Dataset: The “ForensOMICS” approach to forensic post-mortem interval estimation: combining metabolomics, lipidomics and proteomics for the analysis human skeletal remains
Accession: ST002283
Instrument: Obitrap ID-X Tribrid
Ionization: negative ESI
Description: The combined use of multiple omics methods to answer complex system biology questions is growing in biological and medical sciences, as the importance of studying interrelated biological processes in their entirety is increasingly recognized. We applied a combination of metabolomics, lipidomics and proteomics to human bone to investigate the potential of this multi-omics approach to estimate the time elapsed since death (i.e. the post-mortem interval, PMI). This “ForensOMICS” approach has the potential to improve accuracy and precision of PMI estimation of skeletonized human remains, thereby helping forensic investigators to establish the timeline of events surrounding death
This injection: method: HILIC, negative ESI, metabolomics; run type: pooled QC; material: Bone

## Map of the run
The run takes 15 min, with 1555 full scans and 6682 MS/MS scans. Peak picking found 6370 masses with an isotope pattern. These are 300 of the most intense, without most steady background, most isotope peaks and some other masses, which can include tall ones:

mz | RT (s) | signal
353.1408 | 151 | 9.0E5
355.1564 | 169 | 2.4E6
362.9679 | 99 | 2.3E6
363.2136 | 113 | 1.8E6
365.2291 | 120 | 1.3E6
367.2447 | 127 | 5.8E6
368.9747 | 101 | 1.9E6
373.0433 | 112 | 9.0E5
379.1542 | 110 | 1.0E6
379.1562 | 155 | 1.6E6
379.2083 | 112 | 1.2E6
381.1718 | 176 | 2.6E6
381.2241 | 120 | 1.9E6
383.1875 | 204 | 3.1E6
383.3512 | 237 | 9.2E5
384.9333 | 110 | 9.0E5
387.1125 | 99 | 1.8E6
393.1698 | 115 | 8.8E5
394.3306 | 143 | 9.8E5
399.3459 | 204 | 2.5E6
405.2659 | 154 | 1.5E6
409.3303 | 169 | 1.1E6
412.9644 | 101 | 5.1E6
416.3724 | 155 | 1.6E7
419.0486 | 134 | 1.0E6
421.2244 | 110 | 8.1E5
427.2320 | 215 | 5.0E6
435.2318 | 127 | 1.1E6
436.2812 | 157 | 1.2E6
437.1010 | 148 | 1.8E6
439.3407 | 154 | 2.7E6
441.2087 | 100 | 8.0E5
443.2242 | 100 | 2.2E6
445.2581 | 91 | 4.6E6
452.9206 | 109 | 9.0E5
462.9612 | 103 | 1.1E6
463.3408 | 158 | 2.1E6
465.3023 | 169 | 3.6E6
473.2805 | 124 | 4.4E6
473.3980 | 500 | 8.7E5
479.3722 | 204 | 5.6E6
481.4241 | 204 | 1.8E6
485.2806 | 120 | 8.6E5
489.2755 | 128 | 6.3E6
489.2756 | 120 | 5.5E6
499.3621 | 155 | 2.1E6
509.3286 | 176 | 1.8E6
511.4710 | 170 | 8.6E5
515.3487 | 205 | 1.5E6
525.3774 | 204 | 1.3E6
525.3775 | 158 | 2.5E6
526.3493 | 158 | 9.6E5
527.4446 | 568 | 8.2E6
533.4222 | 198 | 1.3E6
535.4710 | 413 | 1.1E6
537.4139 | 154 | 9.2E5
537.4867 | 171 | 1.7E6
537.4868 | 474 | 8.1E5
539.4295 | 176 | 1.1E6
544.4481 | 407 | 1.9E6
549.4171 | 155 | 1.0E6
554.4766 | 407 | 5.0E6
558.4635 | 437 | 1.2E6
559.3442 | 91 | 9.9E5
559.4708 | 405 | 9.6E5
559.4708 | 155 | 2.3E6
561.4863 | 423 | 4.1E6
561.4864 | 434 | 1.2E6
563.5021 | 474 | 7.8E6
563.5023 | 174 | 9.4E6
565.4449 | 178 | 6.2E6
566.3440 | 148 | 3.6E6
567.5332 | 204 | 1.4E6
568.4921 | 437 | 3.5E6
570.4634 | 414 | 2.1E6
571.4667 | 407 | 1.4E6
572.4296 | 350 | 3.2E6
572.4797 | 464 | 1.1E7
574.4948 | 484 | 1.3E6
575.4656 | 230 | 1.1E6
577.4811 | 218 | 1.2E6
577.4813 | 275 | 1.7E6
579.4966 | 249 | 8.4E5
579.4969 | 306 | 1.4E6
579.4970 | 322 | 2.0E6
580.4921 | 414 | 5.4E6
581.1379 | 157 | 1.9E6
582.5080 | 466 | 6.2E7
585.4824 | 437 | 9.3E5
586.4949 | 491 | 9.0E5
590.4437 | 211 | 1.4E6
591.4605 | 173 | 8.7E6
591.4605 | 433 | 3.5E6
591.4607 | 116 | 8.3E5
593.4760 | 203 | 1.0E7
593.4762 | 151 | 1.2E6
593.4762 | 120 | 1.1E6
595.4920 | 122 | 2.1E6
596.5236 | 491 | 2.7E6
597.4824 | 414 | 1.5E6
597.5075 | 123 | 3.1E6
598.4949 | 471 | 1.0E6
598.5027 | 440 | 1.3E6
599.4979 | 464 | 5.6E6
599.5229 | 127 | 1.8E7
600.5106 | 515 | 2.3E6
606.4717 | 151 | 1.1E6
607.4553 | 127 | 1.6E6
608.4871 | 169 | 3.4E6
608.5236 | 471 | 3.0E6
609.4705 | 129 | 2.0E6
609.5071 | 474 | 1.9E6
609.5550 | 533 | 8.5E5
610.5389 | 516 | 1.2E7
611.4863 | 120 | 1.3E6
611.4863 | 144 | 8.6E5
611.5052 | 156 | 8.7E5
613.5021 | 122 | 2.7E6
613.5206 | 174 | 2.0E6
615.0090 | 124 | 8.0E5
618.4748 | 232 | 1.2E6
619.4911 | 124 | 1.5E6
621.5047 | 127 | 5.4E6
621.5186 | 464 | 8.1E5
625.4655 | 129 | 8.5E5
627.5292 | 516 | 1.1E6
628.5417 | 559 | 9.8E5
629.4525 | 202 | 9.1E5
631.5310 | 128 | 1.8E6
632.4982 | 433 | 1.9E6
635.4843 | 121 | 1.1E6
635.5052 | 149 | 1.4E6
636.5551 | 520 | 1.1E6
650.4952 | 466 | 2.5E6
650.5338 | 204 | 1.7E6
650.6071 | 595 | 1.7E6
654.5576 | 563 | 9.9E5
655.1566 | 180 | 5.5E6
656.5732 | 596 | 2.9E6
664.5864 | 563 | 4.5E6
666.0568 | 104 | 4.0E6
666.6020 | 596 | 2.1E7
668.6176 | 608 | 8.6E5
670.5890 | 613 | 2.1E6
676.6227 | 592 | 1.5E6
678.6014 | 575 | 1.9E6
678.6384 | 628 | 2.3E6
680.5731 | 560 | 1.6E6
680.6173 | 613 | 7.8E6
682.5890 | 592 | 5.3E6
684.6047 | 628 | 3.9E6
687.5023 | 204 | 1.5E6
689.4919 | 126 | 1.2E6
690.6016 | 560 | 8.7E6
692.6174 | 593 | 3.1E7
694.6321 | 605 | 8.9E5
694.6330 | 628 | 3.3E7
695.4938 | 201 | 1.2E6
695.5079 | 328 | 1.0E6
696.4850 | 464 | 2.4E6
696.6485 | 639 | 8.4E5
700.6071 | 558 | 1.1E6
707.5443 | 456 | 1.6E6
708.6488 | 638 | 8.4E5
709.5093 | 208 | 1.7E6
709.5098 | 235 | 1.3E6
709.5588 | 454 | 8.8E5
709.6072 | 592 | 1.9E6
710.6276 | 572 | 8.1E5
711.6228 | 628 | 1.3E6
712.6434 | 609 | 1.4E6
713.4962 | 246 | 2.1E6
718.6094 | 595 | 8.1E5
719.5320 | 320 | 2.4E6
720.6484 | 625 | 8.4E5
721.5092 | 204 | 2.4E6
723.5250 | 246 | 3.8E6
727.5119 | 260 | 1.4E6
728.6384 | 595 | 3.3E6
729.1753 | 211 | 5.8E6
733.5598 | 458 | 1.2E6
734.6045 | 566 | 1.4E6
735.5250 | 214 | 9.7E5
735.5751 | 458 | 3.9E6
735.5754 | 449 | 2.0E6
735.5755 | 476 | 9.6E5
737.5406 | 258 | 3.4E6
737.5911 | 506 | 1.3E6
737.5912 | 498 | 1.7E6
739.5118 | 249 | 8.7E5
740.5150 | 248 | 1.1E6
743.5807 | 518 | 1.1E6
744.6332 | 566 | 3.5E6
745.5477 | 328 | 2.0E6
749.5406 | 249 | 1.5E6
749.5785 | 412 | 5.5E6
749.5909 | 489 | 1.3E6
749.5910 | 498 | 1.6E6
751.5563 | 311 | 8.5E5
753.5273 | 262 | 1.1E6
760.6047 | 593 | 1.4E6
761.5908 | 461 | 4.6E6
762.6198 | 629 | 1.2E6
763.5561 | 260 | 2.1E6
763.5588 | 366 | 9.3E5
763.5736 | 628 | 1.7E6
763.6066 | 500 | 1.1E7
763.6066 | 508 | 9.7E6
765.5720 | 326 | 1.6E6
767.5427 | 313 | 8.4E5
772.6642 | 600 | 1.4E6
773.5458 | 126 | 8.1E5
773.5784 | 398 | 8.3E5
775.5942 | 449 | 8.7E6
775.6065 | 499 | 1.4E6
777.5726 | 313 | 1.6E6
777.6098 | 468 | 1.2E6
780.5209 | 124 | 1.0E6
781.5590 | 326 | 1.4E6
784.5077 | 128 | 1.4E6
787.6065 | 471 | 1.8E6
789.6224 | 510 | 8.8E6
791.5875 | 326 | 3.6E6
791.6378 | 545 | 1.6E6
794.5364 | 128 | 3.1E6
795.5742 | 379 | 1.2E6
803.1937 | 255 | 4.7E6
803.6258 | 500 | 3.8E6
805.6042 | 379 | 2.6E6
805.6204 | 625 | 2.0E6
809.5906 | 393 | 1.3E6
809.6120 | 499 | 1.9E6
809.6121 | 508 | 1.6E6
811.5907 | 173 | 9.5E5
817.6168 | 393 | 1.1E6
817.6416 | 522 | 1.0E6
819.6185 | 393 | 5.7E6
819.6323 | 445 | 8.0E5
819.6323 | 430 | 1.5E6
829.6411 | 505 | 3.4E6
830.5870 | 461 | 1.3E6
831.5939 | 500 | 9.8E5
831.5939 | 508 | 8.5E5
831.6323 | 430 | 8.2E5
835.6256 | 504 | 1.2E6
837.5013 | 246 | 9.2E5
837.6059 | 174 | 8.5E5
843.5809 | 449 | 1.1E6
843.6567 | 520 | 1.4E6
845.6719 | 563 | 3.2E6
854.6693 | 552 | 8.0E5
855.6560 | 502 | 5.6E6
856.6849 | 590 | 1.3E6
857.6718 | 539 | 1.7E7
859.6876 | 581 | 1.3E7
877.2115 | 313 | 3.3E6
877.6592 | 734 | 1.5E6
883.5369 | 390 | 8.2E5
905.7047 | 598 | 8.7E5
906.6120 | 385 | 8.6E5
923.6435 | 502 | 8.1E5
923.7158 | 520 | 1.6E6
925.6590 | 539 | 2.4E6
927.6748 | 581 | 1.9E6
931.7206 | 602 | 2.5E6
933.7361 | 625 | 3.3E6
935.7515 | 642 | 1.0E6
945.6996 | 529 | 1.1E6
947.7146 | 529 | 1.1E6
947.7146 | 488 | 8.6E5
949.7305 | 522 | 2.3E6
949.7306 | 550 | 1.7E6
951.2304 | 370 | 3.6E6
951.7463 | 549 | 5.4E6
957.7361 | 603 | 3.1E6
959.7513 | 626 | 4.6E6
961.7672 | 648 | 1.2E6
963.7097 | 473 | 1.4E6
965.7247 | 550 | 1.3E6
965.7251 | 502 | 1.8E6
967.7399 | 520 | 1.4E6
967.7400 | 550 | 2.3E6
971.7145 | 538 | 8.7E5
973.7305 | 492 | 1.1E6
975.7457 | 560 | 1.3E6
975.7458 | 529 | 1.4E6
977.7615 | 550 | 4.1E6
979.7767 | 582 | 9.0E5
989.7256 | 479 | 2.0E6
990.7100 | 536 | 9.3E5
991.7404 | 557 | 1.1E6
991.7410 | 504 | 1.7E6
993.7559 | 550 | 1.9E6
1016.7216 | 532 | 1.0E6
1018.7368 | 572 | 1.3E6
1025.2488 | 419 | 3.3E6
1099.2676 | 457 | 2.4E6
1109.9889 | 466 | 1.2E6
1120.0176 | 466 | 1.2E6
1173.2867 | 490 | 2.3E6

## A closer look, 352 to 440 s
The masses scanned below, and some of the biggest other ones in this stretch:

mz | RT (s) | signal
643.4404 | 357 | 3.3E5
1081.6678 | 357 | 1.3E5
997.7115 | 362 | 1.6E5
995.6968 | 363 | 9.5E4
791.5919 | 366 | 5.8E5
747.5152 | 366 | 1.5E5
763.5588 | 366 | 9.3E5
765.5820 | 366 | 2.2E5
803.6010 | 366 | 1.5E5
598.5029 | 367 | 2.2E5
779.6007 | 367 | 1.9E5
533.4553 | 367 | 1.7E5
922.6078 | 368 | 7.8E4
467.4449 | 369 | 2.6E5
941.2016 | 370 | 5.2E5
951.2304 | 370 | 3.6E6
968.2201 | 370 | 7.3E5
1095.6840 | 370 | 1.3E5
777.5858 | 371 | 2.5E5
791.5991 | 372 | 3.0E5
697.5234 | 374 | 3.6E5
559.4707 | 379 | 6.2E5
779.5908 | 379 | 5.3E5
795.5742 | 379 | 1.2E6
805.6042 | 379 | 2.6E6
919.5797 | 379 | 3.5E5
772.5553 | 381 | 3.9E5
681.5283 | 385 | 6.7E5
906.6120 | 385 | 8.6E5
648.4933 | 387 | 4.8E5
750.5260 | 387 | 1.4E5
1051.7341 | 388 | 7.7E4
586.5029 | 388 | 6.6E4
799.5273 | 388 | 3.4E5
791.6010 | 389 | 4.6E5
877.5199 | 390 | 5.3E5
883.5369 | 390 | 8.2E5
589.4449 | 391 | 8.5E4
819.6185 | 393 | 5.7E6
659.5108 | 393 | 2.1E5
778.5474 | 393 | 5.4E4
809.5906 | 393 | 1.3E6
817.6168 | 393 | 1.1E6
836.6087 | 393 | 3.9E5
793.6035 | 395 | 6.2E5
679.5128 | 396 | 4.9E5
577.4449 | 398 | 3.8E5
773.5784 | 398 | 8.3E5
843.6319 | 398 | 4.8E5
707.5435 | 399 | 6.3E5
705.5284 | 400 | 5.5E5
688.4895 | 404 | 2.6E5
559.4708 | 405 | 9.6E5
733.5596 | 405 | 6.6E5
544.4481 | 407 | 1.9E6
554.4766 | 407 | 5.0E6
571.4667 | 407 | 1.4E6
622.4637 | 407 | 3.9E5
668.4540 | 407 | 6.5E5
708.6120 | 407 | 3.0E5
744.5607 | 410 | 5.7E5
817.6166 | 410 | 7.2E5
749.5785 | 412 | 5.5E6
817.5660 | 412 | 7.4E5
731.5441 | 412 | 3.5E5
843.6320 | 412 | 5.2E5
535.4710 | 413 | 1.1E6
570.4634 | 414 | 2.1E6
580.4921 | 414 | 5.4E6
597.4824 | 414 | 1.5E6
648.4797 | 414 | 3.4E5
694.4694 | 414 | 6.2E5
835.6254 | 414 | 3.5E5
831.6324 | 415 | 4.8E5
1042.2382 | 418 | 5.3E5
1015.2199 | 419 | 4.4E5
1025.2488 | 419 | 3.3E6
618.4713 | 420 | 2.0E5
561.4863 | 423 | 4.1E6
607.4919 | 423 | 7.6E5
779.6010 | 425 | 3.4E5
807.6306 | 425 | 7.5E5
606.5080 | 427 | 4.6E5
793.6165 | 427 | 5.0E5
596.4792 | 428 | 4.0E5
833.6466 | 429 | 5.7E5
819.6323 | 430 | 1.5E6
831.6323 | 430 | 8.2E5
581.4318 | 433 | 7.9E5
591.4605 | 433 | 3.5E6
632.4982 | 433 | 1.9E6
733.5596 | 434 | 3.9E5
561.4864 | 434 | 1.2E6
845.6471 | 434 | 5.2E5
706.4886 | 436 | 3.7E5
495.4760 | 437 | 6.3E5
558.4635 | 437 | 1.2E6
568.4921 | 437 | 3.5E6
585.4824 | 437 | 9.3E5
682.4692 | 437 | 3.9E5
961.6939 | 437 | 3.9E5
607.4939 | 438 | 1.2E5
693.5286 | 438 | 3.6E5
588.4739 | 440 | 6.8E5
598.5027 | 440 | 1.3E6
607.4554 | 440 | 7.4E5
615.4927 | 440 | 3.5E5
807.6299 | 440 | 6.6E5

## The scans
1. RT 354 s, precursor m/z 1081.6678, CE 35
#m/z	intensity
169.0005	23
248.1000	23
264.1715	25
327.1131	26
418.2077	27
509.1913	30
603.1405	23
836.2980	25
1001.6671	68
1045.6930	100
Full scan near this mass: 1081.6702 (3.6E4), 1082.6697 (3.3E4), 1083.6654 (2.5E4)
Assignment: Losses from the precursor: HCl to 1045.6930.

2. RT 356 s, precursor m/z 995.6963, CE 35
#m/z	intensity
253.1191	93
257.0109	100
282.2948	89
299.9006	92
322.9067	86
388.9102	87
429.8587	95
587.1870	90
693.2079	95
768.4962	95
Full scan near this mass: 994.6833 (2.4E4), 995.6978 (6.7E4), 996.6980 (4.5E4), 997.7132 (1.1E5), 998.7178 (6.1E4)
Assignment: Ion formula probably C56H100O12P-. This scan alone may not settle the call. Some main peaks are unassigned, so the spectrum may be mixed.

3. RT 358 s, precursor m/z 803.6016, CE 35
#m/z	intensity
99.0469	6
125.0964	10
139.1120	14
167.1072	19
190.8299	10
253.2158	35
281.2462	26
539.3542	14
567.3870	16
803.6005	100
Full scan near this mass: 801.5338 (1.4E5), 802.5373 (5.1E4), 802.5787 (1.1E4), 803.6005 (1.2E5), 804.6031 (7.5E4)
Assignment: Ion formula probably C48H83O9-.
Peak formulas, by exact mass: 125.0964 C8H13O- | 139.1120 C9H15O- | 167.1072 C10H15O2- | 253.2158 C16H29O2- | 281.2462 C18H33O2- | 539.3542 C30H51O8- | 567.3870 C32H55O8- | 803.6005 precursor

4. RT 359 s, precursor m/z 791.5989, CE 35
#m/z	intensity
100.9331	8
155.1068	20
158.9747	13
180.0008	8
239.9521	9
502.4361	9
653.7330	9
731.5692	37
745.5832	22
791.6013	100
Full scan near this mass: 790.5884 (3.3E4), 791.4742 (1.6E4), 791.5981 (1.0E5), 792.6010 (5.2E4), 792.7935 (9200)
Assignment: Ion formula probably C47H83O9-. This scan alone may not settle the call.

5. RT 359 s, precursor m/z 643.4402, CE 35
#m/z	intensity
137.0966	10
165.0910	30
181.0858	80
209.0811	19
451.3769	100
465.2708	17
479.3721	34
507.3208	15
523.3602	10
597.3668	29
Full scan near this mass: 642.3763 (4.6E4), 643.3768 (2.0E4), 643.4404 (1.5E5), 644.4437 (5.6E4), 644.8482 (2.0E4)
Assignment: Ion formula probably C35H63O10-. Confidence 0.61.
Peak formulas, by exact mass: 137.0966 C9H13O- | 165.0910 C10H13O2- | 181.0858 C10H13O3- | 209.0811 C11H13O4- | 451.3769 C28H51O4- | 465.2708 C22H41O10- | 479.3721 C29H51O5- | 523.3602 C30H51O7-

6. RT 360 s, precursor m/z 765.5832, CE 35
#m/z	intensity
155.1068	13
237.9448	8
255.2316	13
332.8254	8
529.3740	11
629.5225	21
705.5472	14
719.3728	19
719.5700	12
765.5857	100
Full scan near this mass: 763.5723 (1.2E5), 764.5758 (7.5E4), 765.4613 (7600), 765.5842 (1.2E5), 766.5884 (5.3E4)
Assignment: Ion formula probably C45H81O9-. This scan alone may not settle the call.

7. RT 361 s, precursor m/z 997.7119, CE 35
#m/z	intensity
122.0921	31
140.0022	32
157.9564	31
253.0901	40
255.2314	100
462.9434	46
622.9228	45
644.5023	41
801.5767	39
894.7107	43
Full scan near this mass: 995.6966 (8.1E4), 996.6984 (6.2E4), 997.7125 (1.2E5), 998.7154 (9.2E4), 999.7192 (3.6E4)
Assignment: A weak lead: PI O-47:4, C56H103O12P, [M-H]-.

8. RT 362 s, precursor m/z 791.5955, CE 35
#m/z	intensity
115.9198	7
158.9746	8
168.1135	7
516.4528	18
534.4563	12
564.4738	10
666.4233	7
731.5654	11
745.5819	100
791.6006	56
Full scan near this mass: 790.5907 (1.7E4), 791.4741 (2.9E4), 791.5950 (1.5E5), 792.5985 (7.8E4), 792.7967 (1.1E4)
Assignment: Ion formula probably C47H83O9-. This scan alone may not settle the call.

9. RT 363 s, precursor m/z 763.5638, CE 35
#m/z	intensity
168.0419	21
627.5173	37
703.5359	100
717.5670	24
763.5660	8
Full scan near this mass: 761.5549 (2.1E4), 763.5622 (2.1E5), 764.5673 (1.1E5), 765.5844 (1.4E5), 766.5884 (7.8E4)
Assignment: Ion formula probably C40H80N2O9P-. This scan alone may not settle the call. Confidence 0.76.
Peak formulas, by exact mass: 168.0419 C4H11NO4P- | 703.5359 C38H76N2O7P- loss of C2H4O2 | 763.5660 precursor

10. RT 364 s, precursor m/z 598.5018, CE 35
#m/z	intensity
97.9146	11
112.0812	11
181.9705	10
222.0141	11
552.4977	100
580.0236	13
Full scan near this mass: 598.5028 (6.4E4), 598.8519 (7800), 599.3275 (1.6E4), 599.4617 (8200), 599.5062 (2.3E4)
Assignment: Ion formula probably C35H68NO6-. Confidence 0.75.
Peak formulas, by exact mass: 552.4977 C34H66NO4- loss of CH2O2

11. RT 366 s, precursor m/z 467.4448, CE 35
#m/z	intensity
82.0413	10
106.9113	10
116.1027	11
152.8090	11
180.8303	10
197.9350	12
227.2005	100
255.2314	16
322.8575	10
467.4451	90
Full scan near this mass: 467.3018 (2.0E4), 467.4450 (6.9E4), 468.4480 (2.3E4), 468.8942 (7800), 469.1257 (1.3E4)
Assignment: Ion C30H59O3-, likely [M-H]- of C30H60O3; structure open. Confidence 0.70. Likely class: Fatty Acyls. This scan alone may not settle the call.
Peak formulas, by exact mass: 227.2005 C14H27O2- | 255.2314 C16H31O2- | 467.4451 precursor

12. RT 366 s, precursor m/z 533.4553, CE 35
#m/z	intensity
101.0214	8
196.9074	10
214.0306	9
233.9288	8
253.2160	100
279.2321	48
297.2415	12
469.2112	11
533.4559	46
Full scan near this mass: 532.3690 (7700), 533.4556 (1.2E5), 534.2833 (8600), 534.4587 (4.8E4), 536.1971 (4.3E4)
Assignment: Composition C34H61O4-; not identified further. Confidence 1.00. Likely class: Fatty Acyls.
Peak formulas, by exact mass: 253.2160 C16H29O2- | 279.2321 C18H31O2- | 297.2415 C18H33O3- | 533.4559 precursor

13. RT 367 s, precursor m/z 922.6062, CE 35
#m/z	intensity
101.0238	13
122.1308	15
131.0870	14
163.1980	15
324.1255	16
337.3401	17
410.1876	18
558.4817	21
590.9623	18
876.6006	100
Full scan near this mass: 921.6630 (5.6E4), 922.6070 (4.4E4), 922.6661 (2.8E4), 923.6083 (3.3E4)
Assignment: Losses from the precursor: CH2O2 to 876.6006.

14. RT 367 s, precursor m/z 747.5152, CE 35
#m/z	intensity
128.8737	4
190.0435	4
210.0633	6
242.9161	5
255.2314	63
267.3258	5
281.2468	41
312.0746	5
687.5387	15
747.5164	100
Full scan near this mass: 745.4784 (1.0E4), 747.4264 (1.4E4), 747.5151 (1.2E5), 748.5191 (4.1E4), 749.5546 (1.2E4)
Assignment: Ion C40H76O10P-, likely [M-H]- of C40H77O10P; structure open. Confidence 0.94. Likely class: Glycerophospholipids.
Peak formulas, by exact mass: 255.2314 C16H31O2- | 281.2468 C18H33O2- | 747.5164 precursor

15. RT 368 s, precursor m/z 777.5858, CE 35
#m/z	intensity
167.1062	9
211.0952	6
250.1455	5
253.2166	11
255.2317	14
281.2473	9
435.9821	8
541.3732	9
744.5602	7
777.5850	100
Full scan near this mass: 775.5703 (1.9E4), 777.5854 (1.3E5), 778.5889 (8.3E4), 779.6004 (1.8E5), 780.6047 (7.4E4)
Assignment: Ion formula probably C46H81O9-.
Peak formulas, by exact mass: 167.1062 C10H15O2- | 211.0952 C11H15O4- | 253.2166 C16H29O2- | 255.2317 C16H31O2- | 281.2473 C18H33O2- | 541.3732 C30H53O8- | 777.5850 precursor

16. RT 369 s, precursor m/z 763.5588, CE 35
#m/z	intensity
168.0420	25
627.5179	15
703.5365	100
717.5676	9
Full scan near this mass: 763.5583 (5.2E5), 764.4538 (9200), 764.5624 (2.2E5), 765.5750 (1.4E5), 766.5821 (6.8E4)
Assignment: Ion formula probably C40H80N2O9P-. This scan alone may not settle the call. Confidence 0.76.
Peak formulas, by exact mass: 168.0420 C4H11NO4P- | 703.5365 C38H76N2O7P- loss of C2H4O2

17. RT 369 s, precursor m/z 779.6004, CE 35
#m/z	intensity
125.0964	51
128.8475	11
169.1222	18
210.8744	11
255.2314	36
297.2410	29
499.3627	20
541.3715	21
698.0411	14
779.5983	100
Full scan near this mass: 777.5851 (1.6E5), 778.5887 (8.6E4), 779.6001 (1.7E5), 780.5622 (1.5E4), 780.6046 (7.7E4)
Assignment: Ion formula probably C46H83O9-.
Peak formulas, by exact mass: 125.0964 C8H13O- | 169.1222 C10H17O2- | 255.2314 C16H31O2- | 297.2410 C18H33O3- | 499.3627 C28H51O7- | 541.3715 C30H53O8- | 779.5983 precursor

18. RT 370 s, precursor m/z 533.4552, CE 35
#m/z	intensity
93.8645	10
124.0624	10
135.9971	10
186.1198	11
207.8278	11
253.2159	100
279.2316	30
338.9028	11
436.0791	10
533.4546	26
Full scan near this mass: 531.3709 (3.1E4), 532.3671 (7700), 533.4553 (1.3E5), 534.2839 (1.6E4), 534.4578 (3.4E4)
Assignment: Ion formula probably C34H61O4-. Confidence 0.74.
Peak formulas, by exact mass: 253.2159 C16H29O2- | 279.2316 C18H31O2- | 533.4546 precursor

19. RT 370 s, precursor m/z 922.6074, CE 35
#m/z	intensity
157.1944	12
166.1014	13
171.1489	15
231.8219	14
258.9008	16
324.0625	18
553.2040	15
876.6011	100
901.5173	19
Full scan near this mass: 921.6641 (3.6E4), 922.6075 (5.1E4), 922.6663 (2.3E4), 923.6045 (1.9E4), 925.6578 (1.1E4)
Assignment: Losses from the precursor: CH2O2 to 876.6011.

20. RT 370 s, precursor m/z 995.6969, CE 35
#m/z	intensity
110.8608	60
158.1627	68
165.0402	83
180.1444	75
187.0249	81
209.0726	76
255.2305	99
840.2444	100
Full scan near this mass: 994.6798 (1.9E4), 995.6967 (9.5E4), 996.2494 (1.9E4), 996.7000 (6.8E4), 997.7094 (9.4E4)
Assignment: Ion formula probably C56H100O12P-. This scan alone may not settle the call. Confidence 0.70.
Peak formulas, by exact mass: 165.0402 C5H9O6- | 187.0249 C7H7O6- | 255.2305 C16H31O2-

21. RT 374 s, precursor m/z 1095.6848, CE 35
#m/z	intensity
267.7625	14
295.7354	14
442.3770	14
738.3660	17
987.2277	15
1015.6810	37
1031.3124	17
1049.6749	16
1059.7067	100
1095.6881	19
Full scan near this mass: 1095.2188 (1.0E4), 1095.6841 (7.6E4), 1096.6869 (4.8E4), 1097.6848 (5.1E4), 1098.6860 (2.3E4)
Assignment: Losses from the precursor: HCl to 1059.7067, CH2O2 to 1049.6749.

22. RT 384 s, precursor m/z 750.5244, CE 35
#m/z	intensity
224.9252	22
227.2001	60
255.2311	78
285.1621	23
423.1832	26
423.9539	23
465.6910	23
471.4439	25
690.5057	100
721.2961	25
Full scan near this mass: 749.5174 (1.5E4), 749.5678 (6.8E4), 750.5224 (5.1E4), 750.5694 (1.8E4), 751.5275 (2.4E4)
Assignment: Level 3: PC 14:0_16:0 | C38H76NO8P | [M+HCOO]-.
Peak formulas, by exact mass: 227.2001 C14H27O2- | 255.2311 C16H31O2- | 690.5057 C37H73NO8P- loss of C2H4O2

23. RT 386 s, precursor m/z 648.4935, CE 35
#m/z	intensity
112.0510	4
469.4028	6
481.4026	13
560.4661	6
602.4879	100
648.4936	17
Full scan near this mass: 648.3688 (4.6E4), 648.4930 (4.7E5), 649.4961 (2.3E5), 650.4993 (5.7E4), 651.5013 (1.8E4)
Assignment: Composition C37H66N3O6-; not identified further. Confidence 0.99. Likely class: Prenol lipids.
Peak formulas, by exact mass: 112.0510 C4H6N3O- | 602.4879 C36H64N3O4- loss of CH2O2 | 648.4936 precursor

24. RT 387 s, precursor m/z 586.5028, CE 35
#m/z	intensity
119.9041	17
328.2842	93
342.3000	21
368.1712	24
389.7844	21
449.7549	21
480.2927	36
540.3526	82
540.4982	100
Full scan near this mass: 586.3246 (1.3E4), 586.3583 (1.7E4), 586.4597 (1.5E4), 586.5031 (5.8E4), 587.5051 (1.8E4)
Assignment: Ion formula probably C34H68NO6-. Confidence 0.86.
Peak formulas, by exact mass: 328.2842 C19H38NO3- | 342.3000 C20H40NO3- | 540.4982 C33H66NO4- loss of CH2O2

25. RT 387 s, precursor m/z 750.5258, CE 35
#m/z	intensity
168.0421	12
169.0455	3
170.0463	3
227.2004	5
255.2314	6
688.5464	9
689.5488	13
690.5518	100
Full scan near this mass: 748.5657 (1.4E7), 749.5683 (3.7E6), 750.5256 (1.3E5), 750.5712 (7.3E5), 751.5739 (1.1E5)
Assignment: Composition C39H77NO10P-; not identified further. This scan alone may not settle the call. The spectrum may be mixed.

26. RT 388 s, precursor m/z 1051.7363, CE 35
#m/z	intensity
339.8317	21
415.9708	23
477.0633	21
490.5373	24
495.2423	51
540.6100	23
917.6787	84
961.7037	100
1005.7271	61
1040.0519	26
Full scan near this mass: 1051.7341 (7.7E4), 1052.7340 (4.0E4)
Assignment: Losses from the precursor: CH2O2 to 1005.7271.

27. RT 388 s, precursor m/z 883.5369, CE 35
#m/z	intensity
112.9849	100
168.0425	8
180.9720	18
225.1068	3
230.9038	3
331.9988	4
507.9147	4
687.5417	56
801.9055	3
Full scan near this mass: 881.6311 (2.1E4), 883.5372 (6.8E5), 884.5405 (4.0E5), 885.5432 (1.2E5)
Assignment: Ion formula probably C47H80O13P-. This scan alone may not settle the call. Some main peaks are unassigned, so the spectrum may be mixed.

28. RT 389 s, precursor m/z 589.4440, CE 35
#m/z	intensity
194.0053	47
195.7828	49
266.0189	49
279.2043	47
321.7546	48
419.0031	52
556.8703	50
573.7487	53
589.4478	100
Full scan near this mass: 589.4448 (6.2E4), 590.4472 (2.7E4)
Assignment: Ion formula probably C36H61O6-. This scan alone may not settle the call. Some main peaks are unassigned, so the spectrum may be mixed.

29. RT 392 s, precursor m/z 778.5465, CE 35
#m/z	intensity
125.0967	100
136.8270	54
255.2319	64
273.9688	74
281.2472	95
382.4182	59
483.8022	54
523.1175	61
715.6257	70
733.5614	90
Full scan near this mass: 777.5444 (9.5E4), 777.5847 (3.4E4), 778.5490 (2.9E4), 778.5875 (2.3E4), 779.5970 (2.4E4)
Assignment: Ion formula probably C41H79NO10P-. The selected precursor is its M+2 isotope peak.

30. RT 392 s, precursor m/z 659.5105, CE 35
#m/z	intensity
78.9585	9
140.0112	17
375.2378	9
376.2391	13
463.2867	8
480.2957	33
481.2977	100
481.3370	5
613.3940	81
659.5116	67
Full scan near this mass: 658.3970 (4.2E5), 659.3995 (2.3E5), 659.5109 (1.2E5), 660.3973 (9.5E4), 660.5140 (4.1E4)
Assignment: Ion formula probably C36H72N2O6P-. Some main peaks are unassigned, so the spectrum may be mixed. The spectrum may be mixed.

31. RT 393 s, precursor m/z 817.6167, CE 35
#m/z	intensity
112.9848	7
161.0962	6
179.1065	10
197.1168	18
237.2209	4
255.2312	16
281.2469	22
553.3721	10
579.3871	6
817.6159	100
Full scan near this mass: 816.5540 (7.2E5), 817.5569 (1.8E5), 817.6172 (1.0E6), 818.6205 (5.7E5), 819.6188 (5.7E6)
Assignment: Ion formula probably C49H85O9-.
Peak formulas, by exact mass: 161.0962 C11H13O- | 179.1065 C11H15O2- | 197.1168 C11H17O3- | 237.2209 C16H29O- | 255.2312 C16H31O2- | 281.2469 C18H33O2- | 553.3721 C31H53O8- | 579.3871 C33H55O8- | 817.6159 precursor

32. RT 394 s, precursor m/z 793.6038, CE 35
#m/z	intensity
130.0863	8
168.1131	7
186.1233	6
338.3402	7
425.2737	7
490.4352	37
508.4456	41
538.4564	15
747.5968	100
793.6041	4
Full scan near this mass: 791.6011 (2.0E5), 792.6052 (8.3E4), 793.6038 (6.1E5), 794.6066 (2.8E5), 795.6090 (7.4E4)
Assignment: Ion formula probably C42H86N2O9P-. This scan alone may not settle the call. Confidence 0.73.
Peak formulas, by exact mass: 130.0863 C6H12NO2- | 338.3402 C22H44NO- | 490.4352 C28H61NO3P- | 508.4456 C28H63NO4P- | 538.4564 C29H65NO5P- | 747.5968 C41H84N2O7P- loss of CH2O2 | 793.6041 precursor

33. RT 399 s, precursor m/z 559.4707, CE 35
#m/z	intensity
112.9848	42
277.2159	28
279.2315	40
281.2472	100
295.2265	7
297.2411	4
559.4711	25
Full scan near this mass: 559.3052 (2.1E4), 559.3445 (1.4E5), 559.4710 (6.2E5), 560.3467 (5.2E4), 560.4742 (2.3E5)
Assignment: Composition C36H63O4-; not identified further. Confidence 1.00. Likely class: Fatty Acyls.
Peak formulas, by exact mass: 277.2159 C18H29O2- | 279.2315 C18H31O2- | 281.2472 C18H33O2- | 295.2265 C18H31O3- | 559.4711 precursor

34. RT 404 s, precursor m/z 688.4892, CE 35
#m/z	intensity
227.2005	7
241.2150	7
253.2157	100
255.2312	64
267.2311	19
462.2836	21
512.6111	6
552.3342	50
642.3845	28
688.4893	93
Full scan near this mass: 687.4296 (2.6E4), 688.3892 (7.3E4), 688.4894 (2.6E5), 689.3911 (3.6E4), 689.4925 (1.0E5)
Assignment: Ion C37H71NO8P-, likely [M-H]- of C37H72NO8P; structure open. Confidence 0.98. Likely class: Glycerophospholipids.
Peak formulas, by exact mass: 227.2005 C14H27O2- | 241.2150 C15H29O2- | 253.2157 C16H29O2- | 255.2312 C16H31O2- | 267.2311 C17H31O2- | 688.4893 precursor

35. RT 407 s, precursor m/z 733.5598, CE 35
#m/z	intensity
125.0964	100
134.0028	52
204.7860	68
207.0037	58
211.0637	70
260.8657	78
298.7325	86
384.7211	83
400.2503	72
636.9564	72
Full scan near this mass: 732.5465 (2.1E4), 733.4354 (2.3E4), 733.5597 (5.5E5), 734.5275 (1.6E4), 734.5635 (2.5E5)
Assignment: Ion formula probably C44H77O8-. This scan alone may not settle the call. Some main peaks are unassigned, so the spectrum may be mixed.

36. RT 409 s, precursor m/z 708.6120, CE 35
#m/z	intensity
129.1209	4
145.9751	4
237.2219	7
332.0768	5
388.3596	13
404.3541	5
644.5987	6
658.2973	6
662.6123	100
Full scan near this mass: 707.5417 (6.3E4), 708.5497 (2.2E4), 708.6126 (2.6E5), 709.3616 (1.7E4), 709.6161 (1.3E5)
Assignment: Ion C43H82NO6-, likely [M+HCOO]- of C42H81NO4; structure open. Confidence 0.94. Likely class: Sphingolipids.
Peak formulas, by exact mass: 237.2219 C16H29O- | 388.3596 C26H46NO- | 404.3541 C26H46NO2- | 644.5987 C42H78NO3- loss of CH2O2 + H2O | 662.6123 C42H80NO4- loss of CH2O2

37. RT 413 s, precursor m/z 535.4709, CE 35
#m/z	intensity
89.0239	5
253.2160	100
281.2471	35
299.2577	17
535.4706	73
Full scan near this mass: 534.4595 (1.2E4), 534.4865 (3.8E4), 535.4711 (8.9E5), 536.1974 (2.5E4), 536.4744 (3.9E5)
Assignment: Composition C34H63O4-; not identified further. Confidence 0.99. Likely class: Fatty Acyls.
Peak formulas, by exact mass: 89.0239 C3H5O3- | 253.2160 C16H29O2- | 281.2471 C18H33O2- | 299.2577 C18H35O3- | 535.4706 precursor

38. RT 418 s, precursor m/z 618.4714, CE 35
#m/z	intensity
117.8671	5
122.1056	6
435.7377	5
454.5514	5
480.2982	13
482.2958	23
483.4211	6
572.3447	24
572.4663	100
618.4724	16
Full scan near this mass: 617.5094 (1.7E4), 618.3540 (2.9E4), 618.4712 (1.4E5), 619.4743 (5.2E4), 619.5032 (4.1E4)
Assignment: Composition C37H64NO6-; not identified further. Confidence 0.96.
Peak formulas, by exact mass: 483.4211 C33H55O2- | 572.4663 C36H62NO4- loss of CH2O2 | 618.4724 precursor

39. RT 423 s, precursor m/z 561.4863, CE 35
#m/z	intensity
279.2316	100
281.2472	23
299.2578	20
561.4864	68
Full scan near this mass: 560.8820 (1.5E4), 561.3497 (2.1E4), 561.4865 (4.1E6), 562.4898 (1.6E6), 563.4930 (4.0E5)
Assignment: Composition C36H65O4-; not identified further. Confidence 0.99. Likely class: Fatty Acyls.
Peak formulas, by exact mass: 279.2316 C18H31O2- | 281.2472 C18H33O2- | 299.2578 C18H35O3- | 561.4864 precursor

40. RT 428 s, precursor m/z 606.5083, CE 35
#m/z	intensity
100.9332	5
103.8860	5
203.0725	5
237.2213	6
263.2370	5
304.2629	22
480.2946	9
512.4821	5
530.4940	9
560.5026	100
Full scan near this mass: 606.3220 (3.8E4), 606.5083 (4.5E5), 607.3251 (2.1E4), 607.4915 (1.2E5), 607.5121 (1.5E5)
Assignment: Composition C37H68NO5-; not identified further. Confidence 1.00. Likely class: Sphingolipids.
Peak formulas, by exact mass: 237.2213 C16H29O- | 263.2370 C18H31O- | 304.2629 C20H34NO- | 512.4821 C35H62NO- loss of C2H6O4 | 530.4940 C35H64NO2- loss of C2H4O3 | 560.5026 C36H66NO3- loss of CH2O2

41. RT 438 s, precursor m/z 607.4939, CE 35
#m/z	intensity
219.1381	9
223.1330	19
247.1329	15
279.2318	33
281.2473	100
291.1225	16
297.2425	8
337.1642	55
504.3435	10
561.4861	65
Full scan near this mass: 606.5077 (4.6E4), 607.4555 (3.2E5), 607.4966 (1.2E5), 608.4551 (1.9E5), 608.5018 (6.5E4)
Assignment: Composition C37H67O6-; not identified further. Confidence 0.98. Likely class: Fatty Acyls.
Peak formulas, by exact mass: 219.1381 C14H19O2- | 223.1330 C13H19O3- | 247.1329 C15H19O3- | 279.2318 C18H31O2- | 281.2473 C18H33O2- | 297.2425 C18H33O3- | 561.4861 C36H65O4- loss of CH2O2

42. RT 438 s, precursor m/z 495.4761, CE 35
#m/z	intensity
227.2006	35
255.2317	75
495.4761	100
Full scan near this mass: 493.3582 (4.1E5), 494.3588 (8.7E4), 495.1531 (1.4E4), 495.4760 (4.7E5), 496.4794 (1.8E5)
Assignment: Ion C32H63O3-, likely [M-H]- of C32H64O3; structure open. Confidence 0.92. Likely class: Fatty Acyls.
Peak formulas, by exact mass: 227.2006 C14H27O2- | 255.2317 C16H31O2- | 495.4761 precursor
Possible structures for C32H64O3 [M-H]- (probability): 6% 12-hydroxyoctadecyl tetradecanoate, CCCCCCCCCCCCCC(=O)OCCCCCCCCCCCC(O)CCCCCC | 4% 7-hydroxyoctadecyl tetradecanoate, CCCCCCCCCCCCCC(=O)OCCCCCCC(O)CCCCCCCCCCC | 90% none of these

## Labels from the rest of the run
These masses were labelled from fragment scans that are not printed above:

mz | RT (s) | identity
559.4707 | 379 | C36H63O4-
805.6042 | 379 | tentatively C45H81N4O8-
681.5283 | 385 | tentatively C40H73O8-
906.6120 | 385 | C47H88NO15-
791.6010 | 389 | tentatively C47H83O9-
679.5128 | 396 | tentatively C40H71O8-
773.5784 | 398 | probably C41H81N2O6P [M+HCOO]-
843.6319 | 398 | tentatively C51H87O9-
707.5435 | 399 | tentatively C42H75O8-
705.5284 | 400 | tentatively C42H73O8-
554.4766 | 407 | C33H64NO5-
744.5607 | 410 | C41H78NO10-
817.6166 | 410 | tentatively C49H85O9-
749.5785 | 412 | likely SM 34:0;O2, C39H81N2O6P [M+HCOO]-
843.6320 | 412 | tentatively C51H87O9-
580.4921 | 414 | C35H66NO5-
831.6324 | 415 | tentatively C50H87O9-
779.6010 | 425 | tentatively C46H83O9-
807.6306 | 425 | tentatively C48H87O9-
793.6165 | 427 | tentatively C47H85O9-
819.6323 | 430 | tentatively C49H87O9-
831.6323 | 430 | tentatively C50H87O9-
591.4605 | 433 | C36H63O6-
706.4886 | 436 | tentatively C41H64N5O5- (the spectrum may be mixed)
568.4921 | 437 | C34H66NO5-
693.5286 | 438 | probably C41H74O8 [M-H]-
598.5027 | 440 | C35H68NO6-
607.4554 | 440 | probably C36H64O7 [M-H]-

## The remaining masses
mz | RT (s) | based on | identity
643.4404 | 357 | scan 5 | tentatively C35H63O10-
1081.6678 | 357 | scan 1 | unassigned
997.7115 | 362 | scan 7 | tentatively PI O-47:4, C56H103O12P [M-H]-
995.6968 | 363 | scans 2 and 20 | tentatively C56H100O12P- (the spectrum may be mixed)
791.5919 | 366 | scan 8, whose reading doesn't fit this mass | unassigned
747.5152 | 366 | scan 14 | probably C40H77O10P [M-H]-
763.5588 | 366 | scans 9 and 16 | tentatively C40H80N2O9P-
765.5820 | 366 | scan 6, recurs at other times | tentatively C45H81O9- (perhaps background, or a peak's tail)
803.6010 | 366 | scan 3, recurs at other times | tentatively C48H83O9- (perhaps background, or a peak's tail)
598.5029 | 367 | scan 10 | tentatively C35H68NO6-
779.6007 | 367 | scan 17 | tentatively C46H83O9-
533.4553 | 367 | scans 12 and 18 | C34H61O4-
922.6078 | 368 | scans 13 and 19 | unassigned
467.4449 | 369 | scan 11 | probably C30H60O3 [M-H]-
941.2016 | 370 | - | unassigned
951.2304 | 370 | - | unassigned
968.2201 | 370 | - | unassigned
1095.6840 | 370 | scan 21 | unassigned
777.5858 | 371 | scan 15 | tentatively C46H81O9-
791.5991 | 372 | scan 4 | tentatively C47H83O9-
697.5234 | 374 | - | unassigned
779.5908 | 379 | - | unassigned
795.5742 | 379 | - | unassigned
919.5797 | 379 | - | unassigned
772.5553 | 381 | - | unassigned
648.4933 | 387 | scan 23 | C37H66N3O6-
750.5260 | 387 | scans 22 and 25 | PC 14:0_16:0, C38H76NO8P [M+HCOO]-
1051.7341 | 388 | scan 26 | unassigned
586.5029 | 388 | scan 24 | tentatively C34H68NO6-
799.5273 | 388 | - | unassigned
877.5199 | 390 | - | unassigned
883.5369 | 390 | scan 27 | tentatively C47H80O13P- (the spectrum may be mixed)
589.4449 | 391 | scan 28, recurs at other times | tentatively C36H61O6- (the spectrum may be mixed) (perhaps background, or a peak's tail)
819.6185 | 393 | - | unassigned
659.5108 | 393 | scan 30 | tentatively C36H72N2O6P- (the spectrum may be mixed)
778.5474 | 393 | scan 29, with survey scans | probably an isotope peak of 776.5416
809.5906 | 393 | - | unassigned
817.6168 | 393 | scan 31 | tentatively C49H85O9-
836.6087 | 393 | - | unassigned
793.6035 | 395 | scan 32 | tentatively C42H86N2O9P-
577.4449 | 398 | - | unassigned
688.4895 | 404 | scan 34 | probably C37H72NO8P [M-H]-
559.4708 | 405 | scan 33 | C36H63O4-
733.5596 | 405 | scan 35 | tentatively C44H77O8- (the spectrum may be mixed)
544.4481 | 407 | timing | probably [M+Cl]- of the molecule that gives 554.4766 (C32H63NO3)
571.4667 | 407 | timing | probably [M+NO3]- of the molecule that gives 554.4766 (C32H63NO3)
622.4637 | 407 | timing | probably [M+HCOO+HCOONa]- of the molecule that gives 554.4766 (C32H63NO3)
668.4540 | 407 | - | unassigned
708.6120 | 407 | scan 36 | probably C42H81NO4 [M+HCOO]-
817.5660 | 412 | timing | probably [M+HCOO+HCOONa]- of the molecule that gives 749.5785 (likely SM 34:0;O2)
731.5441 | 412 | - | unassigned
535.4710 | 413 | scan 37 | C34H63O4-
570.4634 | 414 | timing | probably [M+Cl]- of the molecule that gives 580.4921 (C34H65NO3)
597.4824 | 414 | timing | probably [M+NO3]- of the molecule that gives 580.4921 (C34H65NO3)
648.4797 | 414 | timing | probably [M+HCOO+HCOONa]- of the molecule that gives 580.4921 (C34H65NO3)
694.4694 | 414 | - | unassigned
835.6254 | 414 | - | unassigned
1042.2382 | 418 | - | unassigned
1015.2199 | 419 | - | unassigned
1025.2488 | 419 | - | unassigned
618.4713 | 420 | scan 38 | C37H64NO6-
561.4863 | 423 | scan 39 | C36H65O4-
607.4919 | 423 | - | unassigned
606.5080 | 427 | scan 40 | C37H68NO5-
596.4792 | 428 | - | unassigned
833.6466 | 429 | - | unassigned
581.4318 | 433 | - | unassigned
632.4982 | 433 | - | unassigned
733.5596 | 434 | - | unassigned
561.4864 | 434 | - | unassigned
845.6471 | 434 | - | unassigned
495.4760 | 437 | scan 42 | probably C32H64O3 [M-H]-
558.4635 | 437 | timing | probably [M+Cl]- of the molecule that gives 568.4921 (C33H65NO3)
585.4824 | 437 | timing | probably [M+NO3]- of the molecule that gives 568.4921 (C33H65NO3)
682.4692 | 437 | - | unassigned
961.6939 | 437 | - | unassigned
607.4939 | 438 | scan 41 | C37H67O6-
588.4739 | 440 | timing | probably [M+Cl]- of the molecule that gives 598.5027 (C34H67NO4)
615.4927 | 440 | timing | probably [M+NO3]- of the molecule that gives 598.5027 (C34H67NO4)
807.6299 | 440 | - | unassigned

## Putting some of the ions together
- At 407 s, 4 masses probably come from one molecule, C32H63NO3: 554.4766 [M+HCOO]-, 544.4481 [M+Cl]-, 571.4667 [M+NO3]- and 622.4637 [M+HCOO+HCOONa]-.
- At 412 s, 2 masses probably come from one molecule, likely SM 34:0;O2 (C39H81N2O6P): 749.5785 [M+HCOO]- and 817.5660 [M+HCOO+HCOONa]-.
- At 414 s, 4 masses probably come from one molecule, C34H65NO3: 580.4921 [M+HCOO]-, 570.4634 [M+Cl]-, 597.4824 [M+NO3]- and 648.4797 [M+HCOO+HCOONa]-.
- At 437 s, 3 masses probably come from one molecule, C33H65NO3: 568.4921 [M+HCOO]-, 558.4635 [M+Cl]- and 585.4824 [M+NO3]-.
- At 440 s, 3 masses probably come from one molecule, C34H67NO4: 598.5027 [M+HCOO]-, 588.4739 [M+Cl]- and 615.4927 [M+NO3]-.